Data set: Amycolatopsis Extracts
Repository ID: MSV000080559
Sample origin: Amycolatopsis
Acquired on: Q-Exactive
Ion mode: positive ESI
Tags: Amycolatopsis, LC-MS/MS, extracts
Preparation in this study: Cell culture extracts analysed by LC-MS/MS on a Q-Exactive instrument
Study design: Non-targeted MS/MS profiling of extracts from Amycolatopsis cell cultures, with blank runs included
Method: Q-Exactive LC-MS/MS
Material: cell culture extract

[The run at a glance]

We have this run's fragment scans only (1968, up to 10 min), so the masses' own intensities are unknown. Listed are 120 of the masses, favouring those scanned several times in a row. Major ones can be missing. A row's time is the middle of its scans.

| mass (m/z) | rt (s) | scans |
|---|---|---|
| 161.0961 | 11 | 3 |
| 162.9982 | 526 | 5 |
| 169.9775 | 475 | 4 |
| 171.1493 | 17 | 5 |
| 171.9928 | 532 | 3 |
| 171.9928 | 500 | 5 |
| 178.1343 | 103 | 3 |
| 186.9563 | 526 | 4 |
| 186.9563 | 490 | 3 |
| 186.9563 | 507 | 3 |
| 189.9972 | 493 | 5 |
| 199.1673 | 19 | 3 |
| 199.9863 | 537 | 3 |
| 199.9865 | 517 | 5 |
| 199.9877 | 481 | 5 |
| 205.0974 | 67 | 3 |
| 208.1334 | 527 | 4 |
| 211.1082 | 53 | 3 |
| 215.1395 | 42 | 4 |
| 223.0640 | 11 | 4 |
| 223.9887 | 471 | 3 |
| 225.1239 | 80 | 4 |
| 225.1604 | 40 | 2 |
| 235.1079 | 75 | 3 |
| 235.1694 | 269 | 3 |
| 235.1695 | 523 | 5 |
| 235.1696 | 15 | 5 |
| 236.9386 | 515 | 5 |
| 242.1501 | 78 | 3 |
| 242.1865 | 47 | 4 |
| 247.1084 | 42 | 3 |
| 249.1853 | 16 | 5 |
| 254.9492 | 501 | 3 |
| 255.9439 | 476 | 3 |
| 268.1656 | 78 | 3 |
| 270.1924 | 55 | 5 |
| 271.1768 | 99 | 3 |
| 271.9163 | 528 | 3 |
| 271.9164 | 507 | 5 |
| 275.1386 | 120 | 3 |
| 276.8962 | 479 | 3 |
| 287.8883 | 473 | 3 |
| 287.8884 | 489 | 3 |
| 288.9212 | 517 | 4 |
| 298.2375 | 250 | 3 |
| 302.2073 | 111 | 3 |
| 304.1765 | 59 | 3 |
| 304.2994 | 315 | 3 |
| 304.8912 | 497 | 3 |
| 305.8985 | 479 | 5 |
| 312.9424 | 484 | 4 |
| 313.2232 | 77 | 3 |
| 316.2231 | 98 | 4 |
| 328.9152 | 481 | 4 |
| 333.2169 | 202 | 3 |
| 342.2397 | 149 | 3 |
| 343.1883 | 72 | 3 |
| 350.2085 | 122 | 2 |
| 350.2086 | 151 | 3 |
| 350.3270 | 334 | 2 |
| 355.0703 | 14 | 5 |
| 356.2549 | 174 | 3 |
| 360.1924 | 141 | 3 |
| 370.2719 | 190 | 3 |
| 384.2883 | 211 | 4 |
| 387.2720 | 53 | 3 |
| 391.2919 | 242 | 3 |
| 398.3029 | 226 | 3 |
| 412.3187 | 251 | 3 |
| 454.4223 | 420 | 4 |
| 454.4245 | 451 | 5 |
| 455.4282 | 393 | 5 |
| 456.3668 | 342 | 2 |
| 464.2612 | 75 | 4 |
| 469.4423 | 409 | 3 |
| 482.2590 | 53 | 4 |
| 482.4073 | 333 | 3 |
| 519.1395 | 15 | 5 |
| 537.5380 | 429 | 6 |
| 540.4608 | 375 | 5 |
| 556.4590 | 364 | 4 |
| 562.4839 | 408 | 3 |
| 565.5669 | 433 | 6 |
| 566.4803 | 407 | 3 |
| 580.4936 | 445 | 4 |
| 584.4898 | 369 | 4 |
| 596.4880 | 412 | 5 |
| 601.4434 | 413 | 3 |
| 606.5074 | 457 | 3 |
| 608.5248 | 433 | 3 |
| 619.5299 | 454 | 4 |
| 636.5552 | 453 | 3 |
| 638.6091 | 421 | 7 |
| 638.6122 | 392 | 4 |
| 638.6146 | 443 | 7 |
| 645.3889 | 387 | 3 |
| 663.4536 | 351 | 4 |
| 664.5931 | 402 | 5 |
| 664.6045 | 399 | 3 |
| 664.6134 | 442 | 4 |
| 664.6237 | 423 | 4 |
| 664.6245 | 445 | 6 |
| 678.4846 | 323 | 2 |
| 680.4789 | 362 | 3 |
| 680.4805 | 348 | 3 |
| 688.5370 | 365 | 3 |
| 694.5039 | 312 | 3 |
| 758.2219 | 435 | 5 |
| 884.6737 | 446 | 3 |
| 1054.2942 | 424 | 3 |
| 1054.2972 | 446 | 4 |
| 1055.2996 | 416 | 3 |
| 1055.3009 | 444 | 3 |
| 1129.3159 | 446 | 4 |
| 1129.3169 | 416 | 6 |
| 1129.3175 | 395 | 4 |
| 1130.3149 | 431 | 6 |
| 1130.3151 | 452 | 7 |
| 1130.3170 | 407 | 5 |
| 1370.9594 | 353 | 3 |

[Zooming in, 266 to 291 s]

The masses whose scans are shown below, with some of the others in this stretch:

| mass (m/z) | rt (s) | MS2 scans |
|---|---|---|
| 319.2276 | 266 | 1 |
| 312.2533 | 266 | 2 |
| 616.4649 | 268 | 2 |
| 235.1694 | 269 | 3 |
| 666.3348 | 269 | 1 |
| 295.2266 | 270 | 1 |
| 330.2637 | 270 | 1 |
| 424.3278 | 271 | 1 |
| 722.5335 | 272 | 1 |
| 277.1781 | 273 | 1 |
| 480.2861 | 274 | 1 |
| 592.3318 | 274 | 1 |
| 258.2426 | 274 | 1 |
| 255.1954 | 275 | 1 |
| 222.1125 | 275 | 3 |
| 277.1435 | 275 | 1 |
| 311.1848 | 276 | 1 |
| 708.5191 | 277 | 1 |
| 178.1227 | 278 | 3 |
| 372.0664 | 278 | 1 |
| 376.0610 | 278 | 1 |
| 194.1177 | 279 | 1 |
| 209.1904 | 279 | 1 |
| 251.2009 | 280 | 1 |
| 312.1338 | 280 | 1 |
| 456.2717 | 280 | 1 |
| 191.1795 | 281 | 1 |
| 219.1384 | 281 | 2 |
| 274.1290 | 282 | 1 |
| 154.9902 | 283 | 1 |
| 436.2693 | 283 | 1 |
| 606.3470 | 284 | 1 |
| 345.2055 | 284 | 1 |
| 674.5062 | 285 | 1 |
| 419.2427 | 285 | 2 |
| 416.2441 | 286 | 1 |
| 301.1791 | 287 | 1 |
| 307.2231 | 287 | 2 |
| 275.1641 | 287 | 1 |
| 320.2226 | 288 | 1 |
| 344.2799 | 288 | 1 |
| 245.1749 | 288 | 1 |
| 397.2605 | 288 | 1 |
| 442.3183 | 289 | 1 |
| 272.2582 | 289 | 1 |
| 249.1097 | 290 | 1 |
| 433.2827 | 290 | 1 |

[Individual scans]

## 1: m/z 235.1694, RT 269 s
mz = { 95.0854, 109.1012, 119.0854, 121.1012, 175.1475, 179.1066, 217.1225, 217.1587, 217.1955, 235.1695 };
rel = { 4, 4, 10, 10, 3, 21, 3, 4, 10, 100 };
C15H23O2+; most likely C15H22O2 as [M+H]+. No structure assigned.
Possible structures for C15H22O2 [M+H]+ (probability):
  3,5-Ditert-butyl-4-hydroxybenzaldehyde, CC(C)(C)c1cc(C=O)cc(C(C)(C)C)c1O 33%
  3,5-Di-tert-butylsalicylaldehyde, CC(C)(C)c1cc(C=O)c(O)c(C(C)(C)C)c1 7%
  not listed 60%
Peak assignments:
  95.0854: C7H11+
  109.1012: C8H13+
  119.0854: C9H11+
  121.1012: C9H13+
  175.1475: C13H19+
  179.1066: C11H15O2+
  217.1587: C15H21O+
  235.1695: C15H23O2+ (precursor)

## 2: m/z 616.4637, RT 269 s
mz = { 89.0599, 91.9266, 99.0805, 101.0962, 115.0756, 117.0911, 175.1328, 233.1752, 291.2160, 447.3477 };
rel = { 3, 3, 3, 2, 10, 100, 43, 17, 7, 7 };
PPG (10), CC(O)COC(C)COC(C)COC(C)COC(C)COC(C)COC(C)COC(C)COC(C)COC(C)CO or a close isomer (C30H62O11, [M+NH4]+).
Possible structures for C30H62O11 [M+NH4]+ (probability):
  PPG (10), CC(O)COC(C)COC(C)COC(C)COC(C)COC(C)COC(C)COC(C)COC(C)COC(C)CO 48%
  CC(O)COC(C)COC(C)COC(C)COC(C)COCC(C)OCC(C)OCC(C)OCC(C)OCC(C)O 10%
  not listed 42%
Peak assignments:
  115.0756: C6H11O2+
  117.0911: C6H13O2+
  175.1328: C9H19O3+
  233.1752: C12H25O4+
  291.2160: C15H31O5+

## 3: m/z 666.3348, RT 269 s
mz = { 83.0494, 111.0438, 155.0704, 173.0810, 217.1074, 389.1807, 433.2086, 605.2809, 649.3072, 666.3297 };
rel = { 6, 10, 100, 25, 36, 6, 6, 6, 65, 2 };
C30H52NO15+; most likely C30H48O15 as [M+NH4]+. No structure assigned.
Possible structures for C30H48O15 [M+NH4]+ (probability):
  O=C1CCCCC(=O)OCCOCCOC(=O)CCCCC(=O)OCCOCCOC(=O)CCCCC(=O)OCCOCCO1 (in silico) 21%
  not listed 79%
Peak assignments:
  83.0494: C5H7O+
  111.0438: C6H7O2+
  155.0704: C8H11O3+
  173.0810: C8H13O4+
  217.1074: C10H17O5+
  389.1807: C18H29O9+
  433.2086: C20H33O10+
  605.2809: C28H45O14+
  649.3072: C30H49O15+
  666.3297: C30H52NO15+ (precursor)

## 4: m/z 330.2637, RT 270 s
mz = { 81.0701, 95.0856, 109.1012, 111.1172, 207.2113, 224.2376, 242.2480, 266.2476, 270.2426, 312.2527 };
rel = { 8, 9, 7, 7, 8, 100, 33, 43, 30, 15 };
C18H36NO4+; most likely C18H35NO4 as [M+H]+. No structure assigned.
Possible structures for C18H35NO4 [M+H]+ (probability):
  CC(=O)NC(CCCCCCCCCCCCCCO)C(=O)O (in silico) 19%
  not listed 81%
Peak assignments:
  81.0701: C6H9+
  95.0856: C7H11+
  109.1012: C8H13+
  111.1172: C8H15+
  207.2113: C15H27+
  224.2376: C15H30N+
  242.2480: C15H32NO+
  266.2476: C17H32NO+
  270.2426: C16H32NO2+
  312.2527: C18H34NO3+

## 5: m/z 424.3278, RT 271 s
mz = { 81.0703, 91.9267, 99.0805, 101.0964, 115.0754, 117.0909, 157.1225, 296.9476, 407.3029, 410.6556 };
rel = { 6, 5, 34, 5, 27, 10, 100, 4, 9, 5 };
[M+NH4]+ of C21H42O7; best candidate, uncertain: C=CCOCC(C)OCC(C)OCC(C)OCC(C)OCC(C)OCC(C)O.
Possible structures for C21H42O7 [M+NH4]+ (probability):
  C=CCOCC(C)OCC(C)OCC(C)OCC(C)OCC(C)OCC(C)O 62%
  not listed 38%
Peak assignments:
  81.0703: C6H9+
  99.0805: C6H11O+
  101.0964: C6H13O+
  115.0754: C6H11O2+
  117.0909: C6H13O2+
  157.1225: C9H17O2+

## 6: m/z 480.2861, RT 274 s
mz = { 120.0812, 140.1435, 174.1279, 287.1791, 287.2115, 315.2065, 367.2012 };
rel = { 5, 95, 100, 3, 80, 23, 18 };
C28H38N3O4+; most likely C28H37N3O4 as [M+H]+. No structure assigned. Class: Carboxylic acids and derivatives.
Peak assignments:
  120.0812: C8H10N+
  140.1435: C9H18N+
  174.1279: C12H16N+
  287.2115: C18H27N2O+
  315.2065: C19H27N2O2+
  367.2012: C22H27N2O3+

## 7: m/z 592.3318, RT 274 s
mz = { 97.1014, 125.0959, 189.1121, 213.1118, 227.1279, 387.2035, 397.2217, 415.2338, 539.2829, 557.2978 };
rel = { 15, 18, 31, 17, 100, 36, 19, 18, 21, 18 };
Ion formula probably C28H50NO12+.
Peak assignments:
  97.1014: C7H13+
  125.0959: C8H13O+
  189.1121: C9H17O4+
  213.1118: C11H17O4+
  227.1279: C12H19O4+
  387.2035: C19H31O8+
  397.2217: C21H33O7+
  415.2338: C21H35O8+
  539.2829: C28H43O10+
  557.2978: C28H45O11+

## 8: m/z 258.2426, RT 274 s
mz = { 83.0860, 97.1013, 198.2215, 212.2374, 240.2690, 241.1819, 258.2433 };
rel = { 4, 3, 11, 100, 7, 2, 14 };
C15H32NO2+; most likely C15H31NO2 as [M+H]+. No structure assigned.
Peak assignments:
  83.0860: C6H11+
  198.2215: C13H28N+
  212.2374: C14H30N+
  258.2433: C15H32NO2+ (precursor)

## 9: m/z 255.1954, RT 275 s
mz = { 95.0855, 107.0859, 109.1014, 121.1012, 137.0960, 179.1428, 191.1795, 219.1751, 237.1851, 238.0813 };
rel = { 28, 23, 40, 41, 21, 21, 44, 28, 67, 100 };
Composition C15H27O3+; not identified further.
Peak assignments:
  95.0855: C7H11+
  107.0859: C8H11+
  109.1014: C8H13+
  121.1012: C9H13+
  137.0960: C9H13O+
  179.1428: C12H19O+
  191.1795: C14H23+
  219.1751: C15H23O+
  237.1851: C15H25O2+

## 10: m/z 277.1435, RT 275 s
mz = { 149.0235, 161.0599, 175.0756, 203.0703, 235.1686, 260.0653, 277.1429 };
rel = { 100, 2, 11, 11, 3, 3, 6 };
C16H21O4+; most likely C16H20O4 as [M+H]+. No structure assigned.
Peak assignments:
  149.0235: C8H5O3+
  175.0756: C11H11O2+
  203.0703: C12H11O3+
  277.1429: C16H21O4+ (precursor)

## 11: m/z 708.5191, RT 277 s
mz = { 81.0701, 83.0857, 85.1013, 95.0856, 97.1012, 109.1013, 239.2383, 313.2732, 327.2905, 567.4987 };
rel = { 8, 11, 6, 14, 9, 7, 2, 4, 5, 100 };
Composition C37H75NO9P+; not identified further. Class: Glycerophospholipids.
Peak assignments:
  81.0701: C6H9+
  83.0857: C6H11+
  85.1013: C6H13+
  95.0856: C7H11+
  97.1012: C7H13+
  109.1013: C8H13+
  313.2732: C19H37O3+
  327.2905: C20H39O3+
  567.4987: C35H67O5+

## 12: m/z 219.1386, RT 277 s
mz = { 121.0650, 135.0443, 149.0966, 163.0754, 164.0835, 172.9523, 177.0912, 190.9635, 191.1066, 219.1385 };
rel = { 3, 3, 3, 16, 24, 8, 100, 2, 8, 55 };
Composition C14H19O2+; not identified further.
Possible structures for C14H18O2 [M+H]+ (probability):
  2,2,7,7-tetramethyl-3,6-dihydrofuro[3,2-g][1]benzofuran, CC1(C)Cc2ccc3c(c2O1)OC(C)(C)C3 12%
  3,8-dimethyl-2,3,4,7,8,9-hexahydropyrano[2,3-g]chromene, CC1COc2cc3c(cc2C1)OCC(C)C3 5%
  2,2-dimethyl-7-(2-methylprop-2-enoxy)-3H-1-benzofuran, C=C(C)COc1cccc2c1OC(C)(C)C2 4%
  not listed 79%
Peak assignments:
  163.0754: C10H11O2+
  164.0835: C10H12O2+•
  177.0912: C11H13O2+
  191.1066: C12H15O2+
  219.1385: C14H19O2+ (precursor)

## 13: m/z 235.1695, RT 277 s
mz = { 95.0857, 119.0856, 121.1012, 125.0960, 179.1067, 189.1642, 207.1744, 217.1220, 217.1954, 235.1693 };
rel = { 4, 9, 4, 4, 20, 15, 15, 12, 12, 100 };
Composition C15H23O2+; not identified further.
Peak assignments:
  95.0857: C7H11+
  119.0856: C9H11+
  121.1012: C9H13+
  125.0960: C8H13O+
  179.1067: C11H15O2+
  189.1642: C14H21+
  207.1744: C14H23O+
  235.1693: C15H23O2+ (precursor)

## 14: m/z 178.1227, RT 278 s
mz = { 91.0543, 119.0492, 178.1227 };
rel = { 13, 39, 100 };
Composition C11H16NO+; not identified further.
Possible structures for C11H16NO [M]+ (probability):
  trimethyl(phenacyl)azanium, C[N+](C)(C)CC(=O)c1ccccc1 28%
  (2-formylphenyl)methyl-trimethylazanium, C[N+](C)(C)Cc1ccccc1C=O 18%
  [(E)-2-(4-hydroxyphenyl)ethenyl]-trimethylazanium, C[N+](C)(C)C=Cc1ccc(O)cc1 13%
  trimethyl-(4-methylbenzoyl)azanium, Cc1ccc(C(=O)[N+](C)(C)C)cc1 5%
  not listed 36%
Peak assignments:
  91.0543: C7H7+
  119.0492: C8H7O+
  178.1227: C11H16NO+ (precursor)

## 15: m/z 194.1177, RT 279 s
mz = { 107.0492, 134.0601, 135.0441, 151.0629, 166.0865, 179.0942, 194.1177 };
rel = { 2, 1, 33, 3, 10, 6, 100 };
Composition C11H16NO2+; not identified further.
Possible structures (probability):
  Ethyl 4-(dimethylamino)benzoate, CCOC(=O)c1ccc(N(C)C)cc1 as [M+H]+ 24%
  2-ethoxy-4-[1-hydroxy-2-(methylamino)ethyl]phenol, CCOc1cc(C(O)CNC)ccc1O as [M+H-H2O]+ 7%
  not listed 69%
Peak assignments:
  107.0492: C7H7O+
  135.0441: C8H7O2+
  166.0865: C9H12NO2+
  179.0942: C10H13NO2+•
  194.1177: C11H16NO2+ (precursor)

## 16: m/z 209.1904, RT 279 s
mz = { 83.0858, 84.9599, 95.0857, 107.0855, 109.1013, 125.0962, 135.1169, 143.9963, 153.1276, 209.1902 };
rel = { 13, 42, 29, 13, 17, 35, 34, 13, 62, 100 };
Composition C14H25O+; not identified further.
Possible structures for C14H26O2 [M+H-H2O]+ (probability):
  2,4,7,9-Tetramethyl-5-decyne-4,7-diol, CC(C)CC(C)(O)C#CC(C)(O)CC(C)C 29%
  not listed 71%
Peak assignments:
  83.0858: C6H11+
  95.0857: C7H11+
  107.0855: C8H11+
  109.1013: C8H13+
  125.0962: C8H13O+
  135.1169: C10H15+
  153.1276: C10H17O+
  209.1902: C14H25O+ (precursor)

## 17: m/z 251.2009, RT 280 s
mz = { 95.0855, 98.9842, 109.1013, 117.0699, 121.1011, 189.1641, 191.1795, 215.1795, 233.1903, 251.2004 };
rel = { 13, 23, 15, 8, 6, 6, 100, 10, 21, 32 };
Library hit: Sclareolide; C16H26O2; [M+H]+; CC1(C)CCCC2(C)C1CCC1(C)OC(=O)CC12. Isomers are not excluded.
Peak assignments:
  95.0855: C7H11+
  109.1013: C8H13+
  121.1011: C9H13+
  189.1641: C14H21+
  191.1795: C14H23+
  215.1795: C16H23+
  233.1903: C16H25O+
  251.2004: C16H27O2+ (precursor)

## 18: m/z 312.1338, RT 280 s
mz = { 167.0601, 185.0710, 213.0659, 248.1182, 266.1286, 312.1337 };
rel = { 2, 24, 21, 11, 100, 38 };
C17H18N3O3+; most likely C17H17N3O3 as [M+H]+. No structure assigned.
Possible structures for C17H17N3O3 [M+H]+ (probability):
  CC(C)C(NC(=O)c1cc2c(cn1)[nH]c1ccccc12)C(=O)O 31%
  CC(C)C(NC(=O)c1nccc2c1[nH]c1ccccc12)C(=O)O (in silico) 9%
  not listed 60%
Peak assignments:
  185.0710: C11H9N2O+
  213.0659: C12H9N2O2+
  248.1182: C16H14N3+
  266.1286: C16H16N3O+
  312.1337: C17H18N3O3+ (precursor)

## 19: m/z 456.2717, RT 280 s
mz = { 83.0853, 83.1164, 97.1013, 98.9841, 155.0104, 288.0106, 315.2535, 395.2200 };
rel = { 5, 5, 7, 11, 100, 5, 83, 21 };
Composition C20H43NO8P+; not identified further.
Peak assignments:
  83.0853: C6H11+
  97.1013: C7H13+
  98.9841: H4O4P+
  155.0104: C3H8O5P+
  315.2535: C18H35O4+
  395.2200: C18H36O7P+

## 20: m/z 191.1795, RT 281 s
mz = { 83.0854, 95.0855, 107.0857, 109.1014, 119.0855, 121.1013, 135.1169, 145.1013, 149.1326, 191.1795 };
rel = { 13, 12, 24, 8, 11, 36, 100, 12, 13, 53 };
Composition C14H23+; not identified further.
Peak assignments:
  83.0854: C6H11+
  95.0855: C7H11+
  107.0857: C8H11+
  109.1014: C8H13+
  119.0855: C9H11+
  121.1013: C9H13+
  135.1169: C10H15+
  149.1326: C11H17+
  191.1795: C14H23+ (precursor)

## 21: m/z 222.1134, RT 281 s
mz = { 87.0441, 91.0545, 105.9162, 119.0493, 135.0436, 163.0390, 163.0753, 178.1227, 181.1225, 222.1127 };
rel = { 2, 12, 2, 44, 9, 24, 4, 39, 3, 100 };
Composition C12H16NO3+; not identified further.
Peak assignments:
  87.0441: C4H7O2+
  91.0545: C7H7+
  119.0493: C8H7O+
  135.0436: C8H7O2+
  163.0390: C9H7O3+
  163.0753: C10H11O2+
  178.1227: C11H16NO+
  222.1127: C12H16NO3+ (precursor)

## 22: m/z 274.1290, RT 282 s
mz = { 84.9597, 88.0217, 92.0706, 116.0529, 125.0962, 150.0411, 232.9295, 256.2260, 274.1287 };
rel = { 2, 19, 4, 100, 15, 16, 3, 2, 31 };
Formula candidates: C13H24NOS2+ 0.66. Top candidate: [M+H]+ of C13H23NOS2. Under C13H24NOS2+: peaks explained: 150.0411 C5H12NS2+, 125.0962 C8H13O+, 116.0529 C5H10NS+, 88.0217 C3H6NS+. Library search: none.

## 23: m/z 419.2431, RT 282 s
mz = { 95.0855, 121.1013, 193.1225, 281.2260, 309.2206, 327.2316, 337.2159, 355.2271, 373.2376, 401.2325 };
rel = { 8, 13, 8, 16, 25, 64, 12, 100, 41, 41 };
Composition C24H35O6+; not identified further.
Peak assignments:
  95.0855: C7H11+
  121.1013: C9H13+
  193.1225: C12H17O2+
  281.2260: C21H29+
  309.2206: C22H29O+
  327.2316: C22H31O2+
  337.2159: C23H29O2+
  355.2271: C23H31O3+
  373.2376: C23H33O4+
  401.2325: C24H33O5+

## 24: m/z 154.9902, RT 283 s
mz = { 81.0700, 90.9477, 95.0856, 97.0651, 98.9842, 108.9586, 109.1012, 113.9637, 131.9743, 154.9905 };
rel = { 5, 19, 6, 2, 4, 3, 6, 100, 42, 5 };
Reads as iron adduct ion (FeC4H7N2O+).

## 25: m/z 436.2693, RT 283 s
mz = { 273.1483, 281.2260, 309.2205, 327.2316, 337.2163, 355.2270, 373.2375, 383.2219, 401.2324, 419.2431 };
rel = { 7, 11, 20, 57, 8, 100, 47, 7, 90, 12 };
[M+NH4]+ of C24H34O6; a weak lead is CC(C)C1=CC23CCC4C(C)(C(=O)O)CCCC4(C)C2CC1C(C(=O)O)C3C(=O)O or something close to it.
Possible structures for C24H34O6 [M+NH4]+ (probability):
  CC(C)C1=CC23CCC4C(C)(C(=O)O)CCCC4(C)C2CC1C(C(=O)O)C3C(=O)O 36%
  CC(C)C1=CC23CCC4C(C)(C(=O)O)CCCC4(C)C2CC1C(OC=O)C3C(=O)O 6%
  CC(C)C12C=C3C(CC4C(C)(C(=O)O)CCCC4(C)C3CC1)C(C(=O)O)C2C(=O)O 4%
  not listed 54%
Peak assignments:
  273.1483: C17H21O3+
  281.2260: C21H29+
  309.2205: C22H29O+
  327.2316: C22H31O2+
  337.2163: C23H29O2+
  355.2270: C23H31O3+
  373.2375: C23H33O4+
  383.2219: C24H31O4+
  401.2324: C24H33O5+
  419.2431: C24H35O6+

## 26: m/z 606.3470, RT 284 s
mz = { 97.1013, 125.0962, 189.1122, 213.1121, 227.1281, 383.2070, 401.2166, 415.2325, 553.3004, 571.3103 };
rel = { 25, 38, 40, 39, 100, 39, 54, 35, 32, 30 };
Ion formula probably C29H52NO12+.
Peak assignments:
  97.1013: C7H13+
  125.0962: C8H13O+
  189.1122: C9H17O4+
  213.1121: C11H17O4+
  227.1281: C12H19O4+
  383.2070: C20H31O7+
  401.2166: C20H33O8+
  415.2325: C21H35O8+
  553.3004: C29H45O10+
  571.3103: C29H47O11+

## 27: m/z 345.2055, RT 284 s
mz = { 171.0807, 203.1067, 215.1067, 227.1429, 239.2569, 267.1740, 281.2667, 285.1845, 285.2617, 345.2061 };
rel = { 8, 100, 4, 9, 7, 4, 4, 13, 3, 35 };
C21H29O4+; most likely C21H28O4 as [M+H]+. No structure assigned.
Possible structures for C21H28O4 [M+H]+ (probability):
  Methyl 15-hydroxy-7-oxodehydroabietate, COC(=O)C1(C)CCCC2(C)c3ccc(C(C)(C)O)cc3C(=O)CC12 38%
  COC(=O)C1(C)CCCC2(C)c3cc(OC)c(C(C)=O)cc3CCC12 27%
  COC(=O)C1(C)CCCC2(C)c3cc(O)c(C(C)C)cc3C(=O)CC12 5%
  not listed 30%
Peak assignments:
  171.0807: C12H11O+
  203.1067: C13H15O2+
  227.1429: C16H19O+
  267.1740: C19H23O+
  285.1845: C19H25O2+
  345.2061: C21H29O4+ (precursor)

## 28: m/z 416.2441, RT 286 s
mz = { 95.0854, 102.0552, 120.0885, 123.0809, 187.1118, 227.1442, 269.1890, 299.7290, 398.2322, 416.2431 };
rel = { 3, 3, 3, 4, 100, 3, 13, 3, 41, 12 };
C24H34NO5+; most likely C24H33NO5 as [M+H]+. No structure assigned.
Possible structures for C24H33NO5 [M+H]+ (probability):
  CC(C)c1ccc2c(c1)C(=O)CC1C(C)(C(=O)NC(C(=O)O)C(C)O)CCCC21C (in silico) 10%
  COC(=O)C(CO)NC(=O)C1(C)CCCC2(C)c3ccc(C(C)C)cc3C(=O)CC12 (in silico) 4%
  not listed 86%
Peak assignments:
  123.0809: C8H11O+
  187.1118: C13H15O+
  269.1890: C19H25O+
  398.2322: C24H32NO4+
  416.2431: C24H34NO5+ (precursor)

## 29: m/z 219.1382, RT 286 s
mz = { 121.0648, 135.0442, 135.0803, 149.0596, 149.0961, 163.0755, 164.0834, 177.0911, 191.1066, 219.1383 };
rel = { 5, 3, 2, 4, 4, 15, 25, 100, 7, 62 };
Composition C14H19O2+; not identified further.
Possible structures for C14H18O2 [M+H]+ (probability):
  2,2,7,7-tetramethyl-3,6-dihydrofuro[3,2-g][1]benzofuran, CC1(C)Cc2ccc3c(c2O1)OC(C)(C)C3 12%
  3,8-dimethyl-2,3,4,7,8,9-hexahydropyrano[2,3-g]chromene, CC1COc2cc3c(cc2C1)OCC(C)C3 5%
  2,2-dimethyl-7-(2-methylprop-2-enoxy)-3H-1-benzofuran, C=C(C)COc1cccc2c1OC(C)(C)C2 4%
  not listed 79%
Peak assignments:
  121.0648: C8H9O+
  149.0961: C10H13O+
  163.0755: C10H11O2+
  164.0834: C10H12O2+•
  177.0911: C11H13O2+
  191.1066: C12H15O2+
  219.1383: C14H19O2+ (precursor)

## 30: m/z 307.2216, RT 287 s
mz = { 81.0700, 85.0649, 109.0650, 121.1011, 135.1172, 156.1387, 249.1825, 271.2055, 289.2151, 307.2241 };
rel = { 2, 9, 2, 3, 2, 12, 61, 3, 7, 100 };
By mass alone: 156.1387 C9H18NO+, 121.1011 C9H13+, 85.0649 C5H9O+. No confident formula. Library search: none.

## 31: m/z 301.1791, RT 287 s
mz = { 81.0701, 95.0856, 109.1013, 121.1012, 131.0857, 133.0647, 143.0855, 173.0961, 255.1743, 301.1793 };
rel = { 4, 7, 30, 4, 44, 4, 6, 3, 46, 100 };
C19H25O3+; most likely C19H24O3 as [M+H]+. No structure assigned. Class: Prenol lipids.
Possible structures for C19H24O3 [M+H]+ (probability):
  Angustanoic acid G, CC(=O)c1ccc2c(c1)CCC1C(C)(C(=O)O)CCCC21C 49%
  not listed 51%
Peak assignments:
  81.0701: C6H9+
  95.0856: C7H11+
  109.1013: C8H13+
  121.1012: C9H13+
  131.0857: C10H11+
  133.0647: C9H9O+
  143.0855: C11H11+
  173.0961: C12H13O+
  255.1743: C18H23O+
  301.1793: C19H25O3+ (precursor)

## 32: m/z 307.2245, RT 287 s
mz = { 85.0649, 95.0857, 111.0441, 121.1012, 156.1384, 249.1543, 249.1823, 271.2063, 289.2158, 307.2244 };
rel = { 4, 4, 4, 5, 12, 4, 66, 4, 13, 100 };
Ion formula probably C17H32NaO3+.
Peak assignments:
  85.0649: C5H9O+
  95.0857: C7H11+
  111.0441: C6H7O2+
  121.1012: C9H13+
  249.1823: C14H26NaO2+
  307.2244: C17H32NaO3+ (precursor)

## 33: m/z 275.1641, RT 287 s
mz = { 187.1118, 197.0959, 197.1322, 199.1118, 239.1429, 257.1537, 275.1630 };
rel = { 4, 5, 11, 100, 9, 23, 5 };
Composition C17H23O3+; not identified further.
Peak assignments:
  197.0959: C14H13O+
  197.1322: C15H17+
  199.1118: C14H15O+
  239.1429: C17H19O+
  257.1537: C17H21O2+
  275.1630: C17H23O3+ (precursor)

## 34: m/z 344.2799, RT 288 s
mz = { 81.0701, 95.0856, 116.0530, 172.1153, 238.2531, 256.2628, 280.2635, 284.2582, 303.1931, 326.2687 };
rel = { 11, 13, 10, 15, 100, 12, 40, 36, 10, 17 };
Composition C19H38NO4+; not identified further. Class: Carboxylic acids and derivatives.
Peak assignments:
  81.0701: C6H9+
  95.0856: C7H11+
  238.2531: C16H32N+
  256.2628: C16H34NO+
  280.2635: C18H34NO+
  284.2582: C17H34NO2+
  326.2687: C19H36NO3+

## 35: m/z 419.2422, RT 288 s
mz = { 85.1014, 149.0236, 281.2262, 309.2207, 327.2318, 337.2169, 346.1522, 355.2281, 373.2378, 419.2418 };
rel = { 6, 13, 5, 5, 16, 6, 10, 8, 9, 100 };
Elutes with scan 25, and the two masses fit one molecule, C24H34O6, as [M+NH4]+ there and [M+H]+ here. From this scan alone: C23H32N4NaO2+; most likely C23H32N4O2 as [M+Na]+. No structure assigned. This ion alone may not settle the call.
Peak assignments:
  85.1014: C6H13+
  281.2262: C21H29+
  346.1522: C19H21N3NaO2+
  373.2378: C22H30N4Na+
  419.2418: C23H32N4NaO2+ (precursor)

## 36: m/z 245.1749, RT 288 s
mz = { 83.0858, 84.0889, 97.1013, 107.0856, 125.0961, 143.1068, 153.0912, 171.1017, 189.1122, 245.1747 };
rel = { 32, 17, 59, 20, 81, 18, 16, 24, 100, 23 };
C13H25O4+; most likely C13H24O4 as [M+H]+. No structure assigned. Class: Fatty Acyls.
Possible structures for C13H24O4 [M+H]+ (probability):
  9-butoxy-9-oxononanoic acid, CCCCOC(=O)CCCCCCCC(=O)O (in silico) 16%
  not listed 84%
Peak assignments:
  83.0858: C6H11+
  97.1013: C7H13+
  107.0856: C8H11+
  125.0961: C8H13O+
  143.1068: C8H15O2+
  171.1017: C9H15O3+
  189.1122: C9H17O4+
  245.1747: C13H25O4+ (precursor)

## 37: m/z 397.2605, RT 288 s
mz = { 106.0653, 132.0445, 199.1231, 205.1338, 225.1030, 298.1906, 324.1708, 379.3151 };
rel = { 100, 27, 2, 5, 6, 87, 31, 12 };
[M+H]+ of C23H32N4O2; best candidate, uncertain: CCCCNC(=O)Nc1ccc(Cc2ccc(NC(=O)NCCCC)cc2)cc1. Class: Benzene and substituted derivatives.
Possible structures for C23H32N4O2 [M+H]+ (probability):
  CCCCNC(=O)Nc1ccc(Cc2ccc(NC(=O)NCCCC)cc2)cc1 52%
  CC(C)CNC(=O)Nc1ccc(Cc2ccc(NC(=O)NCC(C)C)cc2)cc1 13%
  not listed 35%
Peak assignments:
  106.0653: C7H8N+
  132.0445: C8H6NO+
  205.1338: C12H17N2O+
  225.1030: C14H13N2O+
  298.1906: C18H24N3O+
  324.1708: C19H22N3O2+

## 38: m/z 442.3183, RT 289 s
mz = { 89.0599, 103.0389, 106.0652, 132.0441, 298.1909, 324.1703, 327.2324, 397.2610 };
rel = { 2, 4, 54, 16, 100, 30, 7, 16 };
Precursor loses C2H7N to 397.2610. By mass alone: 106.0652 C7H8N+. No confident formula. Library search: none.

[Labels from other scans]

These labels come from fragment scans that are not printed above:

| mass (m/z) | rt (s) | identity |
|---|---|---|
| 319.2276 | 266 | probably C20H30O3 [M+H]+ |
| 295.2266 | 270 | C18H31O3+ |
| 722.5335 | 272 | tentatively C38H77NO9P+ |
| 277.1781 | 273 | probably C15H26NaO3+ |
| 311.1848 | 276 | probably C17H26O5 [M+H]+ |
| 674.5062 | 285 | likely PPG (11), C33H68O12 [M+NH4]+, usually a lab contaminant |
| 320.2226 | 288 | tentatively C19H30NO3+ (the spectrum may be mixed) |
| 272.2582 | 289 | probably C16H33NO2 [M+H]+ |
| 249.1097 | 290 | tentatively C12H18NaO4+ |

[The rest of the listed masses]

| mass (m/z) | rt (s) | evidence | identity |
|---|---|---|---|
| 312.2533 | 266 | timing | probably [M+H-H2O]+ of the molecule that gives 330.2637 (C18H35NO4) |
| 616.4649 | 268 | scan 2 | PPG (10) or an isomer, C30H62O11 [M+NH4]+, usually a lab contaminant |
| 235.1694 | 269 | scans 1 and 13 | probably C15H22O2 [M+H]+ |
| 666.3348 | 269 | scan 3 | probably C30H48O15 [M+NH4]+ |
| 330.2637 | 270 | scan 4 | probably C18H35NO4 [M+H]+ |
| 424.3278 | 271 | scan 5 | tentatively C=CCOCC(C)OCC(C)OCC(C)OCC(C)OCC(C)OCC(C)O, C21H42O7 [M+NH4]+, usually a lab contaminant |
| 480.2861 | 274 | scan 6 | probably C28H37N3O4 [M+H]+ |
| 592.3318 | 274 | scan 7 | tentatively C28H50NO12+ |
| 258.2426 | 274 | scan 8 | probably C15H31NO2 [M+H]+ |
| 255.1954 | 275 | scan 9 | C15H27O3+ |
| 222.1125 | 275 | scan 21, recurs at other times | C12H16NO3+ (perhaps background, or a peak's tail) |
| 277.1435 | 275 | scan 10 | probably C16H20O4 [M+H]+ |
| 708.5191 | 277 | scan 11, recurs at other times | C37H75NO9P+ (perhaps background, or a peak's tail) |
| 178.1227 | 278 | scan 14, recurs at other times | C11H16NO+ (perhaps background, or a peak's tail) |
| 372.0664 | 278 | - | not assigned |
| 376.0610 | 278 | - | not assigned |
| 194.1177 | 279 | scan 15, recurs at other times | C11H16NO2+ (perhaps background, or a peak's tail) |
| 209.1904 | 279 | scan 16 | C14H25O+ |
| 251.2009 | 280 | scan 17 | putatively Sclareolide, C16H26O2 [M+H]+ |
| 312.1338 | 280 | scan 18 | probably C17H17N3O3 [M+H]+ |
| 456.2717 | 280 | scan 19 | C20H43NO8P+ |
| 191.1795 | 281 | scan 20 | C14H23+ |
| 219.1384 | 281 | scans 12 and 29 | C14H19O2+ |
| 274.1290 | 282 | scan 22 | not assigned |
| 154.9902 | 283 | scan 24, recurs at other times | probably an iron adduct ion (perhaps background, or a peak's tail) |
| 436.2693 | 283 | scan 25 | tentatively CC(C)C1=CC23CCC4C(C)(C(=O)O)CCCC4(C)C2CC1C(C(=O)O)C3C(=O)O or an isomer, C24H34O6 [M+NH4]+ |
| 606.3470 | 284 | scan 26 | tentatively C29H52NO12+ |
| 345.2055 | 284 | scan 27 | probably C21H28O4 [M+H]+ |
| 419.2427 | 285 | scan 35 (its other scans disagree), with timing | probably [M+Na]+ of the molecule that gives 397.2605 (tentatively CCCCNC(=O)Nc1ccc(Cc2ccc(NC(=O)NCCCC)cc2)cc1), usually a lab contaminant |
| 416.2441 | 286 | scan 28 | probably C24H33NO5 [M+H]+ |
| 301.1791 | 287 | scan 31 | probably C19H24O3 [M+H]+ |
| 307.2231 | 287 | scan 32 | tentatively C17H32NaO3+ |
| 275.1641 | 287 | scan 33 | C17H23O3+ |
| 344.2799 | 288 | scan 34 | C19H38NO4+ |
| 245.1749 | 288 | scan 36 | probably C13H24O4 [M+H]+ |
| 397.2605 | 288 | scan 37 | tentatively CCCCNC(=O)Nc1ccc(Cc2ccc(NC(=O)NCCCC)cc2)cc1, C23H32N4O2 [M+H]+, usually a lab contaminant |
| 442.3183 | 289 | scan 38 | not assigned |
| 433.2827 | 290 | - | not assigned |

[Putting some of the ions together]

- At 270 s, 2 masses probably come from one molecule, C18H35NO4: 330.2637 [M+H]+ and 312.2533 [M+H-H2O]+.
- At 288 s, 2 masses probably come from one molecule, tentatively CCCCNC(=O)Nc1ccc(Cc2ccc(NC(=O)NCCCC)cc2)cc1 (C23H32N4O2), usually a lab contaminant: 397.2605 [M+H]+ and 419.2427 [M+Na]+.